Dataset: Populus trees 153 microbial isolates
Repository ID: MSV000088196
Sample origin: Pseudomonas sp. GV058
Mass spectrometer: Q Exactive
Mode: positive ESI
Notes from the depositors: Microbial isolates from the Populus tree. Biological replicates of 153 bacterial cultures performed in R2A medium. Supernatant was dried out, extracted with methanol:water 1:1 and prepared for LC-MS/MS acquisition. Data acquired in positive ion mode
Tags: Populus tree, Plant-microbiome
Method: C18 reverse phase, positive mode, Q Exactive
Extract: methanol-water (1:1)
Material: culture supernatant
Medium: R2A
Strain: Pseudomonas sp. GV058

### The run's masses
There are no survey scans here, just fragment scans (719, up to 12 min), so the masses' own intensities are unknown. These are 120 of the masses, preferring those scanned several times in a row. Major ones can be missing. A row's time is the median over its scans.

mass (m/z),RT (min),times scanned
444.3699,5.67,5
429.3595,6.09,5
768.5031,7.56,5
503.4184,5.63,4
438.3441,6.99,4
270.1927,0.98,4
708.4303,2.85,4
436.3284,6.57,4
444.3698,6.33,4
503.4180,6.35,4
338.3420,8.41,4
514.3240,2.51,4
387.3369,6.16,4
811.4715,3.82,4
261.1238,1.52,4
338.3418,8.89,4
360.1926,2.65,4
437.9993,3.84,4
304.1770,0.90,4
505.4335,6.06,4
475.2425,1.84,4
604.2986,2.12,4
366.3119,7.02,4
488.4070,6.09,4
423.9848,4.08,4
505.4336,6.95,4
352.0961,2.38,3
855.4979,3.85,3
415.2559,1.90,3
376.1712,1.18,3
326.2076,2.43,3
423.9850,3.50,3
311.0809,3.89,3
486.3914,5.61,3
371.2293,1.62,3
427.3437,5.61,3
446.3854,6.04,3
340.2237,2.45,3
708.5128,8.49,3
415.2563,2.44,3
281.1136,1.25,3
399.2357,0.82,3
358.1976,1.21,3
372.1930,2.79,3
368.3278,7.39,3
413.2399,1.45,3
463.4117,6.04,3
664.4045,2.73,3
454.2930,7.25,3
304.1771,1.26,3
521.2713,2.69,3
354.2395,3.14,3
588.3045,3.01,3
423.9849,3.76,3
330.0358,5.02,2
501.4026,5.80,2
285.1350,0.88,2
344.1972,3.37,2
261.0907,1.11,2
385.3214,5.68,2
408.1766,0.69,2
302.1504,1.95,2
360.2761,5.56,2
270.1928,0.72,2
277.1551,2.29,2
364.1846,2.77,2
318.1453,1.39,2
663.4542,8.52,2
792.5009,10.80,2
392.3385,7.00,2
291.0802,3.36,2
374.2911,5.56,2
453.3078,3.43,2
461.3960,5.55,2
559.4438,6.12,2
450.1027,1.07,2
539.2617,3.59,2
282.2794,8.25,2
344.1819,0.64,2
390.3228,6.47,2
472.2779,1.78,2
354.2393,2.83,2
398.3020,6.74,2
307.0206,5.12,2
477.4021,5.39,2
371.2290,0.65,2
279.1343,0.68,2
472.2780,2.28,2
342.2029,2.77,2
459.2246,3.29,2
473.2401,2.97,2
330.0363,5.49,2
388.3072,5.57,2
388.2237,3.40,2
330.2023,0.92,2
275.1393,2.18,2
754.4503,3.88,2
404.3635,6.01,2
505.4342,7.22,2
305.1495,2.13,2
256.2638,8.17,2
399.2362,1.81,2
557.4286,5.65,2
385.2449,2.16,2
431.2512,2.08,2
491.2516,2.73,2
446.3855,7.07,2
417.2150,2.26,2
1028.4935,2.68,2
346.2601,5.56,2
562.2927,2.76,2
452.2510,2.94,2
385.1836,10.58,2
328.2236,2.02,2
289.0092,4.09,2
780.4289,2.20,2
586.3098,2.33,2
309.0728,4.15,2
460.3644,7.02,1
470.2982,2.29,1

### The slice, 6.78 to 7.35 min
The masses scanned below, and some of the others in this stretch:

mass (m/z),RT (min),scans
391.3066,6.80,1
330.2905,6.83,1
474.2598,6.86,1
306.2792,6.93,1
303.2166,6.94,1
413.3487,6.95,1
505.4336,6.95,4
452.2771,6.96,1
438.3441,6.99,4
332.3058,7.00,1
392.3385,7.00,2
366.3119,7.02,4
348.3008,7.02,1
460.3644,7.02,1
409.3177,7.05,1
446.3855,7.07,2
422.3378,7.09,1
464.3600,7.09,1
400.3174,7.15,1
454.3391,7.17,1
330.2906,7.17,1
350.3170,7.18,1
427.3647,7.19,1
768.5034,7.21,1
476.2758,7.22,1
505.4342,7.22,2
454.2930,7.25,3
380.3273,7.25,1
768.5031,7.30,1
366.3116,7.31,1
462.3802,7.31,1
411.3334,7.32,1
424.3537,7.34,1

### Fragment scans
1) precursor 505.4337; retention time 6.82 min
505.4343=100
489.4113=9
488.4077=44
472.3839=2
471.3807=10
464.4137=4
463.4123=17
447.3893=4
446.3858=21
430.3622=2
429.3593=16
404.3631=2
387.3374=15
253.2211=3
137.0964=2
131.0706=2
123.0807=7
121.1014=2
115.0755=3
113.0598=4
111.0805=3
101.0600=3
Neutral losses: NH3 to 488.4077. Small ions: 123.0807 C8H11O+, 115.0755 C6H11O2+, 113.0598 C6H9O2+, 111.0805 C7H11O+, 101.0600 C5H9O2+.

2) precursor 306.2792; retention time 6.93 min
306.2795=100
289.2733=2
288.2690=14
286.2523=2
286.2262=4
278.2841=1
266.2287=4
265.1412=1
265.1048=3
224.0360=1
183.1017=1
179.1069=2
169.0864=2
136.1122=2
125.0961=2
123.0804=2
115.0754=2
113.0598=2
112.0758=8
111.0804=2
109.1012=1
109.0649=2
Ion formula C20H36NO+; adduct and structure open. May be an in-source fragment. Estimated probability 0.98.
Annotated peaks: 306.2795 C20H36NO+ precursor; 288.2690 C20H34N+ (H2O lost); 278.2841 C19H36N+ (CO lost); 136.1122 C9H14N+; 125.0961 C8H13O+; 123.0804 C8H11O+; 112.0758 C6H10NO+; 111.0804 C7H11O+; 109.1012 C8H13+; 109.0649 C7H9O+

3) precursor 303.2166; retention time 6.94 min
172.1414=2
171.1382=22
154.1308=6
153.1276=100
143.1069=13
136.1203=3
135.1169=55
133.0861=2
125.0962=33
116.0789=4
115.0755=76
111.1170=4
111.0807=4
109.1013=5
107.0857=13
Likely formula C16H30O5 ([M+H]+, ion C16H31O5+). Estimated probability 0.99.
Chance of each structure for C16H30O5 [M+H]+: 3-(3-hydroxydecanoyloxy)hexanoic acid, CCCCCCCC(O)CC(=O)OC(CCC)CC(=O)O: 0.13; 3-(3-hydroxyhexanoyloxy)decanoic acid, CCCCCCCC(CC(=O)O)OC(=O)CC(O)CCC: 0.05; not listed: 0.82
Annotated peaks: 171.1382 C10H19O2+; 153.1276 C10H17O+; 143.1069 C8H15O2+; 135.1169 C10H15+; 125.0962 C8H13O+; 115.0755 C6H11O2+; 109.1013 C8H13+; 107.0857 C8H11+

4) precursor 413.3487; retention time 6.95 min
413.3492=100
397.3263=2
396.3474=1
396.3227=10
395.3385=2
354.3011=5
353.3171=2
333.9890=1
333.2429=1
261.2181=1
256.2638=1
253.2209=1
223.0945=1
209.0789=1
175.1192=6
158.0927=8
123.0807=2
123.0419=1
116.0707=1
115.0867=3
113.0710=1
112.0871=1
Likely formula C22H44N4O3 ([M+H]+, ion C22H45N4O3+). Estimated probability 0.98.
Chance of each structure for C22H44N4O3 [M+H]+: C16:0 N-Acyl Arginine, CCCCCCCCCCCCCCCC(=O)NC(CCCN=C(N)N)C(=O)O: 0.16; not listed: 0.84
Annotated peaks: 413.3492 C22H45N4O3+ precursor; 396.3227 C22H42N3O3+ (NH3 lost); 395.3385 C22H43N4O2+ (H2O lost); 354.3011 C21H40NO3+ (CH5N3 lost); 353.3171 C21H41N2O2+ (CH4N2O lost); 261.2181 C13H29N2O3+; 256.2638 C16H34NO+; 175.1192 C6H15N4O2+; 158.0927 C6H12N3O2+; 123.0807 C8H11O+; 116.0707 C5H10NO2+; 115.0867 C5H11N2O+; 113.0710 C5H9N2O+; 112.0871 C5H10N3+

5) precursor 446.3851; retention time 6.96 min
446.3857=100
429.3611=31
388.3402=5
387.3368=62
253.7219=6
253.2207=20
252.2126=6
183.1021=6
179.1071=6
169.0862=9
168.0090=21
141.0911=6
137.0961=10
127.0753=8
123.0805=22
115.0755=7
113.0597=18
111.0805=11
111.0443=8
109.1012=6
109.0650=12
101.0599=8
Best ion formula, uncertain: C26H48N5O+.

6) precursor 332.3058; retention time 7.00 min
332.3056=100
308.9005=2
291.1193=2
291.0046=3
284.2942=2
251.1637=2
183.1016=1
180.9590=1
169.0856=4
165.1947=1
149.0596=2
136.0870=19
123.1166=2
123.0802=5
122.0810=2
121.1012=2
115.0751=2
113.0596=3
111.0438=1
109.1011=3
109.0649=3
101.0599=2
Best ion formula, uncertain: C21H38N3+. Another ion of the same compound would help confirm this. Estimated probability 0.54.
Annotated peaks: 332.3056 C21H38N3+ precursor; 136.0870 C7H10N3+; 123.1166 C9H15+; 123.0802 C6H9N3+•; 121.1012 C9H13+; 109.1011 C8H13+

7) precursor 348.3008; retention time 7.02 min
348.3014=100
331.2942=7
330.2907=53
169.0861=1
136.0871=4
Likely formula C21H37N3O ([M+H]+, ion C21H38N3O+). Estimated probability 0.85.
Annotated peaks: 348.3014 C21H38N3O+ precursor; 330.2907 C21H36N3+ (H2O lost); 136.0871 C7H10N3+

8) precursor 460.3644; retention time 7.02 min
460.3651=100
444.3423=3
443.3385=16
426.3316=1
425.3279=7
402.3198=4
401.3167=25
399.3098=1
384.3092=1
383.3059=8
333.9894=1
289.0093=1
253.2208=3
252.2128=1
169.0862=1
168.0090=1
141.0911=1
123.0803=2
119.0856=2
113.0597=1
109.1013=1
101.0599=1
Best ion formula, uncertain: C26H46N5O2+. Estimated probability 0.69.
Annotated peaks: 460.3651 C26H46N5O2+ precursor; 443.3385 C26H43N4O2+ (NH3 lost); 425.3279 C26H41N4O+ (H2O + NH3 lost); 401.3167 C25H41N2O2+ (CH5N3 lost); 383.3059 C25H39N2O+ (CH7N3O lost); 123.0803 C8H11O+; 119.0856 C9H11+; 113.0597 C6H9O2+

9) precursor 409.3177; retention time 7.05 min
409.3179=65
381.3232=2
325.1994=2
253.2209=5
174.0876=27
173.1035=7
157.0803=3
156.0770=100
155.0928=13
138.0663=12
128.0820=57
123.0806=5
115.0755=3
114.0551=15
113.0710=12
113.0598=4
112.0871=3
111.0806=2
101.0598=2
C22H41N4O3+ fits the precursor's mass; [M+H]+ of C22H40N4O3. Structure not assigned.
Annotated peaks: 409.3179 C22H41N4O3+ precursor; 174.0876 C6H12N3O3+; 173.1035 C6H13N4O2+; 156.0770 C6H10N3O2+; 155.0928 C6H11N4O+; 138.0663 C6H8N3O+; 128.0820 C5H10N3O+; 123.0806 C8H11O+; 114.0551 C5H8NO2+; 113.0710 C5H9N2O+

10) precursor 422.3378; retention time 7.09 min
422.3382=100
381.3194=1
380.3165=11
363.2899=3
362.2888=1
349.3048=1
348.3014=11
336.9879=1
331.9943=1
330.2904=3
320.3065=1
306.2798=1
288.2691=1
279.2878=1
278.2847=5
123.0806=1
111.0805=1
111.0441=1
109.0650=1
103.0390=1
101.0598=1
Candidate ion formulas, none certain: C24H44N3O3+ 0.51. Top candidate: [M+H]+ of C24H43N3O3. Under C24H44N3O3+: fragments: 380.3165 C23H42NO3+, 363.2899 C23H39O3+, 348.3014 C21H38N3O+, 330.2904 C21H36N3+, 320.3065 C20H38N3+, 306.2798 C20H36NO+, 288.2691 C20H34N+, 278.2847 C19H36N+, 123.0806 C8H11O+, 111.0805 C7H11O+, 111.0441 C6H7O2+, 109.0650 C7H9O+, 103.0390 C4H7O3+, 101.0598 C5H9O2+.

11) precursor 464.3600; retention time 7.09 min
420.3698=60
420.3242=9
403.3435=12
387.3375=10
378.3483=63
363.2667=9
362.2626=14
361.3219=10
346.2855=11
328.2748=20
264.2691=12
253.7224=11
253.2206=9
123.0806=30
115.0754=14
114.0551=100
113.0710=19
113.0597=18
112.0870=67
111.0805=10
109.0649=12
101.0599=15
Candidate ion formulas, none certain: C25H46N5O3+ 0.37. Neutral losses: CO2 to 420.3698. Small ions: 123.0806 C8H11O+, 115.0754 C6H11O2+, 114.0551 C5H8NO2+, 113.0710 C5H9N2O+, 113.0597 C6H9O2+, 112.0870 C5H10N3+, 111.0805 C7H11O+, 109.0649 C7H9O+, 101.0599 C5H9O2+.

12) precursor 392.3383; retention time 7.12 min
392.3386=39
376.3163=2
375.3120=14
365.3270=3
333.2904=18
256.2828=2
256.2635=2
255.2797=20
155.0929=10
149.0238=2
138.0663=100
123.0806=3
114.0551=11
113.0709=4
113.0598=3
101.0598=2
Ion formula C22H42N5O+; adduct and structure open. Estimated probability 0.94.
Annotated peaks: 392.3386 C22H42N5O+ precursor; 375.3120 C22H39N4O+ (NH3 lost); 333.2904 C21H37N2O+ (CH5N3 lost); 255.2797 C16H35N2+; 155.0929 C6H11N4O+; 138.0663 C6H8N3O+

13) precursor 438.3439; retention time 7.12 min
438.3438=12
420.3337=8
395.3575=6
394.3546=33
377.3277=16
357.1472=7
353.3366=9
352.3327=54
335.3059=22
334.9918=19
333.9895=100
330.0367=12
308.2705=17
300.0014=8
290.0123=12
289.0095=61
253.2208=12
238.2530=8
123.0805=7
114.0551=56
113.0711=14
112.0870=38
Best ion formula, uncertain: C23H44N5O3+. Estimated probability 0.73.
Annotated peaks: 438.3438 C23H44N5O3+ precursor; 420.3337 C23H42N5O2+ (H2O lost); 394.3546 C22H44N5O+ (CO2 lost); 377.3277 C22H41N4O+ (CH3NO2 lost); 352.3327 C21H42N3O+ (C2H2N2O2 lost); 335.3059 C21H39N2O+; 308.2705 C18H34N3O+; 238.2530 C16H32N+; 123.0805 C8H11O+; 114.0551 C5H8NO2+; 113.0711 C5H9N2O+; 112.0870 C5H10N3+

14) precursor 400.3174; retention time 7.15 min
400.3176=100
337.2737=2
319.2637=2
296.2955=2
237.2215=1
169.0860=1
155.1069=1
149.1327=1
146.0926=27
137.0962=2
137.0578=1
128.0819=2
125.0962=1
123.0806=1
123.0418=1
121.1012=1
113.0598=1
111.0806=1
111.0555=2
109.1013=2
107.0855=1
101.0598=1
Candidate ion formulas, none certain: C21H42N3O4+ 0.59. Top candidate: [M+H]+ of C21H41N3O4. Under C21H42N3O4+: peaks explained: 296.2955 C19H38NO+, 155.1069 C9H15O2+, 149.1327 C11H17+, 146.0926 C5H12N3O2+, 137.0962 C9H13O+, 128.0819 C5H10N3O+, 123.0806 C8H11O+, 113.0598 C6H9O2+, 111.0555 C5H7N2O+, 109.1013 C8H13+.

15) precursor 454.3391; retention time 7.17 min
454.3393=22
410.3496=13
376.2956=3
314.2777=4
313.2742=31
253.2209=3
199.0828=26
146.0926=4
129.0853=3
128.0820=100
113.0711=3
Candidate ion formulas, none certain: C23H44N5O4+ 0.56. Top candidate: [M+H]+ of C23H43N5O4. Under C23H44N5O4+: assigned product ions: 410.3496 C22H44N5O2+, 313.2742 C19H37O3+, 199.0828 C7H11N4O3+, 146.0926 C5H12N3O2+, 128.0820 C5H10N3O+. Neutral losses: CO2 to 410.3496.

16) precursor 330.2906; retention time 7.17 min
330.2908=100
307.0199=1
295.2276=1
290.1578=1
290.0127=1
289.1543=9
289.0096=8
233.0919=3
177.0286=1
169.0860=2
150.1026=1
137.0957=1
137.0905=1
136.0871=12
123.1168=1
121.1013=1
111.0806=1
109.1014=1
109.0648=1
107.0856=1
Best ion formula, uncertain: C21H36N3+. Another ion of the same compound would help confirm this.

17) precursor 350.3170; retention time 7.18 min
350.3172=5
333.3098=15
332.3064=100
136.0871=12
Likely formula C21H39N3O ([M+H]+, ion C21H40N3O+). Estimated probability 0.96.
Annotated peaks: 350.3172 C21H40N3O+ precursor; 332.3064 C21H38N3+ (H2O lost); 136.0871 C7H10N3+

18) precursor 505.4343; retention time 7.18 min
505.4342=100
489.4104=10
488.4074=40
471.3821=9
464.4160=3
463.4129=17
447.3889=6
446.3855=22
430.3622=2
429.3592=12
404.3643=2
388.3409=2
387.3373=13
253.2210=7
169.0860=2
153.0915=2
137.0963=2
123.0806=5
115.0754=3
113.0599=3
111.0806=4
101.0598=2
Neutral losses: NH3 to 488.4074. Small ions: 137.0963 C9H13O+, 123.0806 C8H11O+, 115.0754 C6H11O2+, 113.0599 C6H9O2+, 111.0806 C7H11O+.

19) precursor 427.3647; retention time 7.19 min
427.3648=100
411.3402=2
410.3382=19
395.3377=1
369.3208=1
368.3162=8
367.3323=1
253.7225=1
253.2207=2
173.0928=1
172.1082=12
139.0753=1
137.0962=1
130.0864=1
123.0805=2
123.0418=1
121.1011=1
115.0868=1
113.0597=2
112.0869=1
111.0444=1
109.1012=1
Likely CCCCCCCCCCCCCCCC(=O)NC(CCCN=C(N)N)C(=O)OC or a close isomer (C23H46N4O3, [M+H]+). Estimated probability 0.73. Class: Carboxylic acids and derivatives.
Annotated peaks: 427.3648 C23H47N4O3+ precursor; 410.3382 C23H44N3O3+ (NH3 lost); 395.3377 C22H43N4O2+ (CH4O lost); 368.3162 C22H42NO3+ (CH5N3 lost); 367.3323 C22H43N2O2+ (CH4N2O lost); 173.0928 C7H13N2O3+; 172.1082 C7H14N3O2+; 130.0864 C6H12NO2+; 123.0805 C8H11O+; 121.1011 C9H13+; 115.0868 C5H11N2O+; 113.0597 C6H9O2+; 112.0869 C5H10N3+; 109.1012 C8H13+

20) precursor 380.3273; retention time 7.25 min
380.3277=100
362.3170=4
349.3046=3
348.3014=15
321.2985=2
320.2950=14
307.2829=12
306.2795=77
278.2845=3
Likely formula C22H41N3O2 ([M+H]+, ion C22H42N3O2+). Estimated probability 0.76.
Annotated peaks: 380.3277 C22H42N3O2+ precursor; 362.3170 C22H40N3O+ (H2O lost); 348.3014 C21H38N3O+ (CH4O lost); 320.2950 C21H38NO+ (CH4N2O lost); 306.2795 C20H36NO+ (C2H6N2O lost)

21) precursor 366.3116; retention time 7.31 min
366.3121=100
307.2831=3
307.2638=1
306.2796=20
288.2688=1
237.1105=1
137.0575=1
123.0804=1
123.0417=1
Likely formula C21H39N3O2 ([M+H]+, ion C21H40N3O2+). Estimated probability 0.86.
Chance of each structure for C21H39N3O2 [M+H]+: C=C(CCC(C)C)C1CCC(C)(O)C2CCC(O)(CCNC(=N)N)C2C1 (in silico): 0.08; 2-[2-(carbamoylamino)ethenyl]octadec-9-enamide, CCCCCCCCC=CCCCCCCC(C=CNC(N)=O)C(N)=O: 0.03; not listed: 0.89
Annotated peaks: 366.3121 C21H40N3O2+ precursor; 306.2796 C20H36NO+ (CH4N2O lost); 123.0804 C8H11O+

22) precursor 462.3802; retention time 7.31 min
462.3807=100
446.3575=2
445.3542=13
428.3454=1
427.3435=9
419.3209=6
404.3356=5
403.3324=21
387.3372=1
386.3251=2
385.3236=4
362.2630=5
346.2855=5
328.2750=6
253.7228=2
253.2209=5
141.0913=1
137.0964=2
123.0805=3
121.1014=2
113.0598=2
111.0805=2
Likely formula C26H47N5O2 ([M+H]+, ion C26H48N5O2+). Estimated probability 0.78.
Chance of each structure for C26H47N5O2 [M+H]+: CCCCCCCCC(CCCCC)CCC(NC1=NC=CC1)C(=CC(=O)O)CN=C(N)N: 0.05; CCCCCCCCC(CCC(C)C)CCC(NC1=NC=CC1)C(=CC(=O)O)CN=C(N)N: 0.05; not listed: 0.90
Annotated peaks: 462.3807 C26H48N5O2+ precursor; 445.3542 C26H45N4O2+ (NH3 lost); 427.3435 C26H43N4O+ (H2O + NH3 lost); 403.3324 C25H43N2O2+ (CH5N3 lost); 387.3372 C25H43N2O+ (CH5N3O lost); 346.2855 C21H36N3O+; 328.2750 C21H34N3+; 141.0913 C8H13O2+; 137.0964 C9H13O+; 123.0805 C8H11O+; 121.1014 C9H13+; 113.0598 C6H9O2+; 111.0805 C7H11O+

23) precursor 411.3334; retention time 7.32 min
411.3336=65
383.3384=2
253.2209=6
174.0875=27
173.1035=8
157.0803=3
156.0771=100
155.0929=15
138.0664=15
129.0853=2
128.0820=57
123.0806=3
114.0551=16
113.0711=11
Best ion formula, uncertain: C22H43N4O3+. Estimated probability 0.53.
Annotated peaks: 411.3336 C22H43N4O3+ precursor; 174.0875 C6H12N3O3+; 173.1035 C6H13N4O2+; 156.0771 C6H10N3O2+; 155.0929 C6H11N4O+; 138.0664 C6H8N3O+; 128.0820 C5H10N3O+; 114.0551 C5H8NO2+; 113.0711 C5H9N2O+

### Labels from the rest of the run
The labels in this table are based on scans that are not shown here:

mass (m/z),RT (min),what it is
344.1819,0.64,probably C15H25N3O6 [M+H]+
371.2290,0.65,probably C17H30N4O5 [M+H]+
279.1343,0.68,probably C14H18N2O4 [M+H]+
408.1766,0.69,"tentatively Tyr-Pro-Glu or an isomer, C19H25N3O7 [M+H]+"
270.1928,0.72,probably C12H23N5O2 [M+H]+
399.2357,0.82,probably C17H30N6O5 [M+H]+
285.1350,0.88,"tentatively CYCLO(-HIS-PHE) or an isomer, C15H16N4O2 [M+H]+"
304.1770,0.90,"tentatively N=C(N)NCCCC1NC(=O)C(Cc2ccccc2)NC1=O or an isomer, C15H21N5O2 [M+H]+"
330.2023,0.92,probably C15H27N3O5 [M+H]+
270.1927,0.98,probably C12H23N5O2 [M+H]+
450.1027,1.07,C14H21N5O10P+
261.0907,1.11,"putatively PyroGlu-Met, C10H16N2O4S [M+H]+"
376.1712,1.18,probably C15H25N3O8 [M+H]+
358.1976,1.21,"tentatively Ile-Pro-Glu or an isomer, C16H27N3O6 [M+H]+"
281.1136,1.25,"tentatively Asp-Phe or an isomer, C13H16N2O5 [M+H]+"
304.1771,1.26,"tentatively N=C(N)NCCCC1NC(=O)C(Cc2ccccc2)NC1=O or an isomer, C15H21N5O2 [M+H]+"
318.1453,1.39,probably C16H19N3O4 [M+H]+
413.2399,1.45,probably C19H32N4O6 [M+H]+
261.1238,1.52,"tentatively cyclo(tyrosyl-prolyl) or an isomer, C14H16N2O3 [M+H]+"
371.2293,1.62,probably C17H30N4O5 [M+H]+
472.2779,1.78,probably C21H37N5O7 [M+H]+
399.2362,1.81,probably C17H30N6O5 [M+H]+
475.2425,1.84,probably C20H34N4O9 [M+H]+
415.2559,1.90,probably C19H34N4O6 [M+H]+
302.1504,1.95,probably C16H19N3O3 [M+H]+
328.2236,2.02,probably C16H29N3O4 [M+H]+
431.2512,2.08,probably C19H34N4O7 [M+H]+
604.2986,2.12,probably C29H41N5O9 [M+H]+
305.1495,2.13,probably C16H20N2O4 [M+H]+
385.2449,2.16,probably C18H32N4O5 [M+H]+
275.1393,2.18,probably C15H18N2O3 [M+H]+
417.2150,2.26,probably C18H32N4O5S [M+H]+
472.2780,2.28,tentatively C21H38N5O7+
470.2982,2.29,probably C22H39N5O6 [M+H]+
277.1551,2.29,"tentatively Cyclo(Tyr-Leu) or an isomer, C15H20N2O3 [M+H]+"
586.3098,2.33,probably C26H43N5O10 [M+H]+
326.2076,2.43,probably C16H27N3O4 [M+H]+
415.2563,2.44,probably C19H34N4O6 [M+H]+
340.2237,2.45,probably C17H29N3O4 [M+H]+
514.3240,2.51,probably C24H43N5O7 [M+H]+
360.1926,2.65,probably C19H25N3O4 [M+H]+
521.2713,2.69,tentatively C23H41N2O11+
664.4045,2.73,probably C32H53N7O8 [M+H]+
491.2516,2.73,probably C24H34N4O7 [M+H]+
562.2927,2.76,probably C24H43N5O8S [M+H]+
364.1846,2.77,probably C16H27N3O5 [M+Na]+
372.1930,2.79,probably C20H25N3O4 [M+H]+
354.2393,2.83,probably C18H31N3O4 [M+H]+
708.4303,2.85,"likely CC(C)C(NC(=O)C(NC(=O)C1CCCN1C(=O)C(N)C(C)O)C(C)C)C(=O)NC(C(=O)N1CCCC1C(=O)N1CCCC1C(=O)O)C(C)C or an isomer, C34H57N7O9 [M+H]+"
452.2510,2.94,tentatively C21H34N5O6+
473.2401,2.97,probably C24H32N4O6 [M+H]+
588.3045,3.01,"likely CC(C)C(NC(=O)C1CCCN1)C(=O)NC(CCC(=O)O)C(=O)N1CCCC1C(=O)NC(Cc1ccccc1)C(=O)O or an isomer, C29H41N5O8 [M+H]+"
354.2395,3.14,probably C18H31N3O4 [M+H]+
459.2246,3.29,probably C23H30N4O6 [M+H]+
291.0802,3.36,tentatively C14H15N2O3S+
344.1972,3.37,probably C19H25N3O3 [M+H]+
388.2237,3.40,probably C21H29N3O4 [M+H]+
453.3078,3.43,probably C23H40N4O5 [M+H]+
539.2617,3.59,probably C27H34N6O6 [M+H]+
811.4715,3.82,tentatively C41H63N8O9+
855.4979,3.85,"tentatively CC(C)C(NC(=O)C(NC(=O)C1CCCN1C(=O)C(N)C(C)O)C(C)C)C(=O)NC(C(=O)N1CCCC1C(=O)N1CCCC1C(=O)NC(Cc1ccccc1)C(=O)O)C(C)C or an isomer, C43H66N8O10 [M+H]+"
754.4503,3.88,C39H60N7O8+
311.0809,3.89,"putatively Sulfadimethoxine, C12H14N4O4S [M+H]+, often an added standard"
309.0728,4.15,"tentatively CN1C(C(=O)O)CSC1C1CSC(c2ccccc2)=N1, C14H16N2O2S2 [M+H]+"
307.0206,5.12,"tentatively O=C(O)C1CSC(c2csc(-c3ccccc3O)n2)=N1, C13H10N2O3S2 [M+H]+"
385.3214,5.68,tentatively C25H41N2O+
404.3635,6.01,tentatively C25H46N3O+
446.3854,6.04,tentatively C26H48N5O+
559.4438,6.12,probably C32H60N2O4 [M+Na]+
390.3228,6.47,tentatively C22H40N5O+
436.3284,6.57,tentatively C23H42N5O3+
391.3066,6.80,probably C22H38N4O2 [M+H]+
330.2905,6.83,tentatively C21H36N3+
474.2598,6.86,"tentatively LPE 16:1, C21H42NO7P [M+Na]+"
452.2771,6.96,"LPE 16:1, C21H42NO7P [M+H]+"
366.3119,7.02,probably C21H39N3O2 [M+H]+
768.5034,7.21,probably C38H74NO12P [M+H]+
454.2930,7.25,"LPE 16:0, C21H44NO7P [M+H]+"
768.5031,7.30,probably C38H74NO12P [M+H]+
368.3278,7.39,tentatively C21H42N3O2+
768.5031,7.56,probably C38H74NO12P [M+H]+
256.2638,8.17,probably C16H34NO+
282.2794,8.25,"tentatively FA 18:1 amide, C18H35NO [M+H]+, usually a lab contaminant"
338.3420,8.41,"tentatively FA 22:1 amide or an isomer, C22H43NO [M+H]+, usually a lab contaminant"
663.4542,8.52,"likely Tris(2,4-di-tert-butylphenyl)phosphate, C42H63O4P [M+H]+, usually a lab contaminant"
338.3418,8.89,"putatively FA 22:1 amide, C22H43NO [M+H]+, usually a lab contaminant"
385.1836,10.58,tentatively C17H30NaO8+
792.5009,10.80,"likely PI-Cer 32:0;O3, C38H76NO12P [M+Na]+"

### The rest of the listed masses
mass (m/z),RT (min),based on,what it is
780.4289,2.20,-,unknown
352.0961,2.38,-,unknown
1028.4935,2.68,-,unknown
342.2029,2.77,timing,probably [M+H]+ of the molecule that gives 364.1846 (C16H27N3O5)
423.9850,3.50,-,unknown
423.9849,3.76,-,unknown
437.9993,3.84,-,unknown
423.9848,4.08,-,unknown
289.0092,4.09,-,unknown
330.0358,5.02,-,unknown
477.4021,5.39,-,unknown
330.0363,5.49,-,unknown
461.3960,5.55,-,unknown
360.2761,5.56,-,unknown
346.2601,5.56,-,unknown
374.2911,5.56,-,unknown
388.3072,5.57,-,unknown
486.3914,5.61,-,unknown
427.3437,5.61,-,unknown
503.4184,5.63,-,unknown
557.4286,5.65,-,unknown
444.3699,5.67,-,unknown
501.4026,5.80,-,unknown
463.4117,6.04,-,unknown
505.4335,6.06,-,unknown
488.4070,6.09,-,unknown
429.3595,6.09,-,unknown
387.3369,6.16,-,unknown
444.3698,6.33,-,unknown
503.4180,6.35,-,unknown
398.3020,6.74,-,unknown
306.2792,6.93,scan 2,C20H36NO+
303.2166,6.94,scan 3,probably C16H30O5 [M+H]+
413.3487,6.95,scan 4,probably C22H44N4O3 [M+H]+
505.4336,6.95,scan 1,unknown
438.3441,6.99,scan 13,tentatively C23H44N5O3+
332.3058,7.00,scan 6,tentatively C21H38N3+
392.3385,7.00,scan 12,C22H42N5O+
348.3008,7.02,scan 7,probably C21H37N3O [M+H]+
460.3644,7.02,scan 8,tentatively C26H46N5O2+
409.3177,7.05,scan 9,probably C22H40N4O3 [M+H]+
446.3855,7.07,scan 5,tentatively C26H48N5O+
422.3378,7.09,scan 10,unknown
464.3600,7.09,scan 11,unknown
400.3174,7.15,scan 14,unknown
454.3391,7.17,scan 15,unknown
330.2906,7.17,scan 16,tentatively C21H36N3+
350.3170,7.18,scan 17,probably C21H39N3O [M+H]+
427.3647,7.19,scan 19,"likely CCCCCCCCCCCCCCCC(=O)NC(CCCN=C(N)N)C(=O)OC or an isomer, C23H46N4O3 [M+H]+"
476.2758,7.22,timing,probably [M+Na]+ of the molecule that gives 454.2930 (LPE 16:0)
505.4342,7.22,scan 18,unknown
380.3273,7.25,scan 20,probably C22H41N3O2 [M+H]+
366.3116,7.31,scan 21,probably C21H39N3O2 [M+H]+
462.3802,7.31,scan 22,probably C26H47N5O2 [M+H]+
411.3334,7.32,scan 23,tentatively C22H43N4O3+
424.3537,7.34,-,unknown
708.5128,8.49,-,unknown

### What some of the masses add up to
- At 2.77 min, 2 masses probably come from one molecule, C16H27N3O5: 364.1846 [M+Na]+ and 342.2029 [M+H]+.
- At 7.25 min, 2 masses probably come from one molecule, LPE 16:0 (C21H44NO7P): 454.2930 [M+H]+ and 476.2758 [M+Na]+.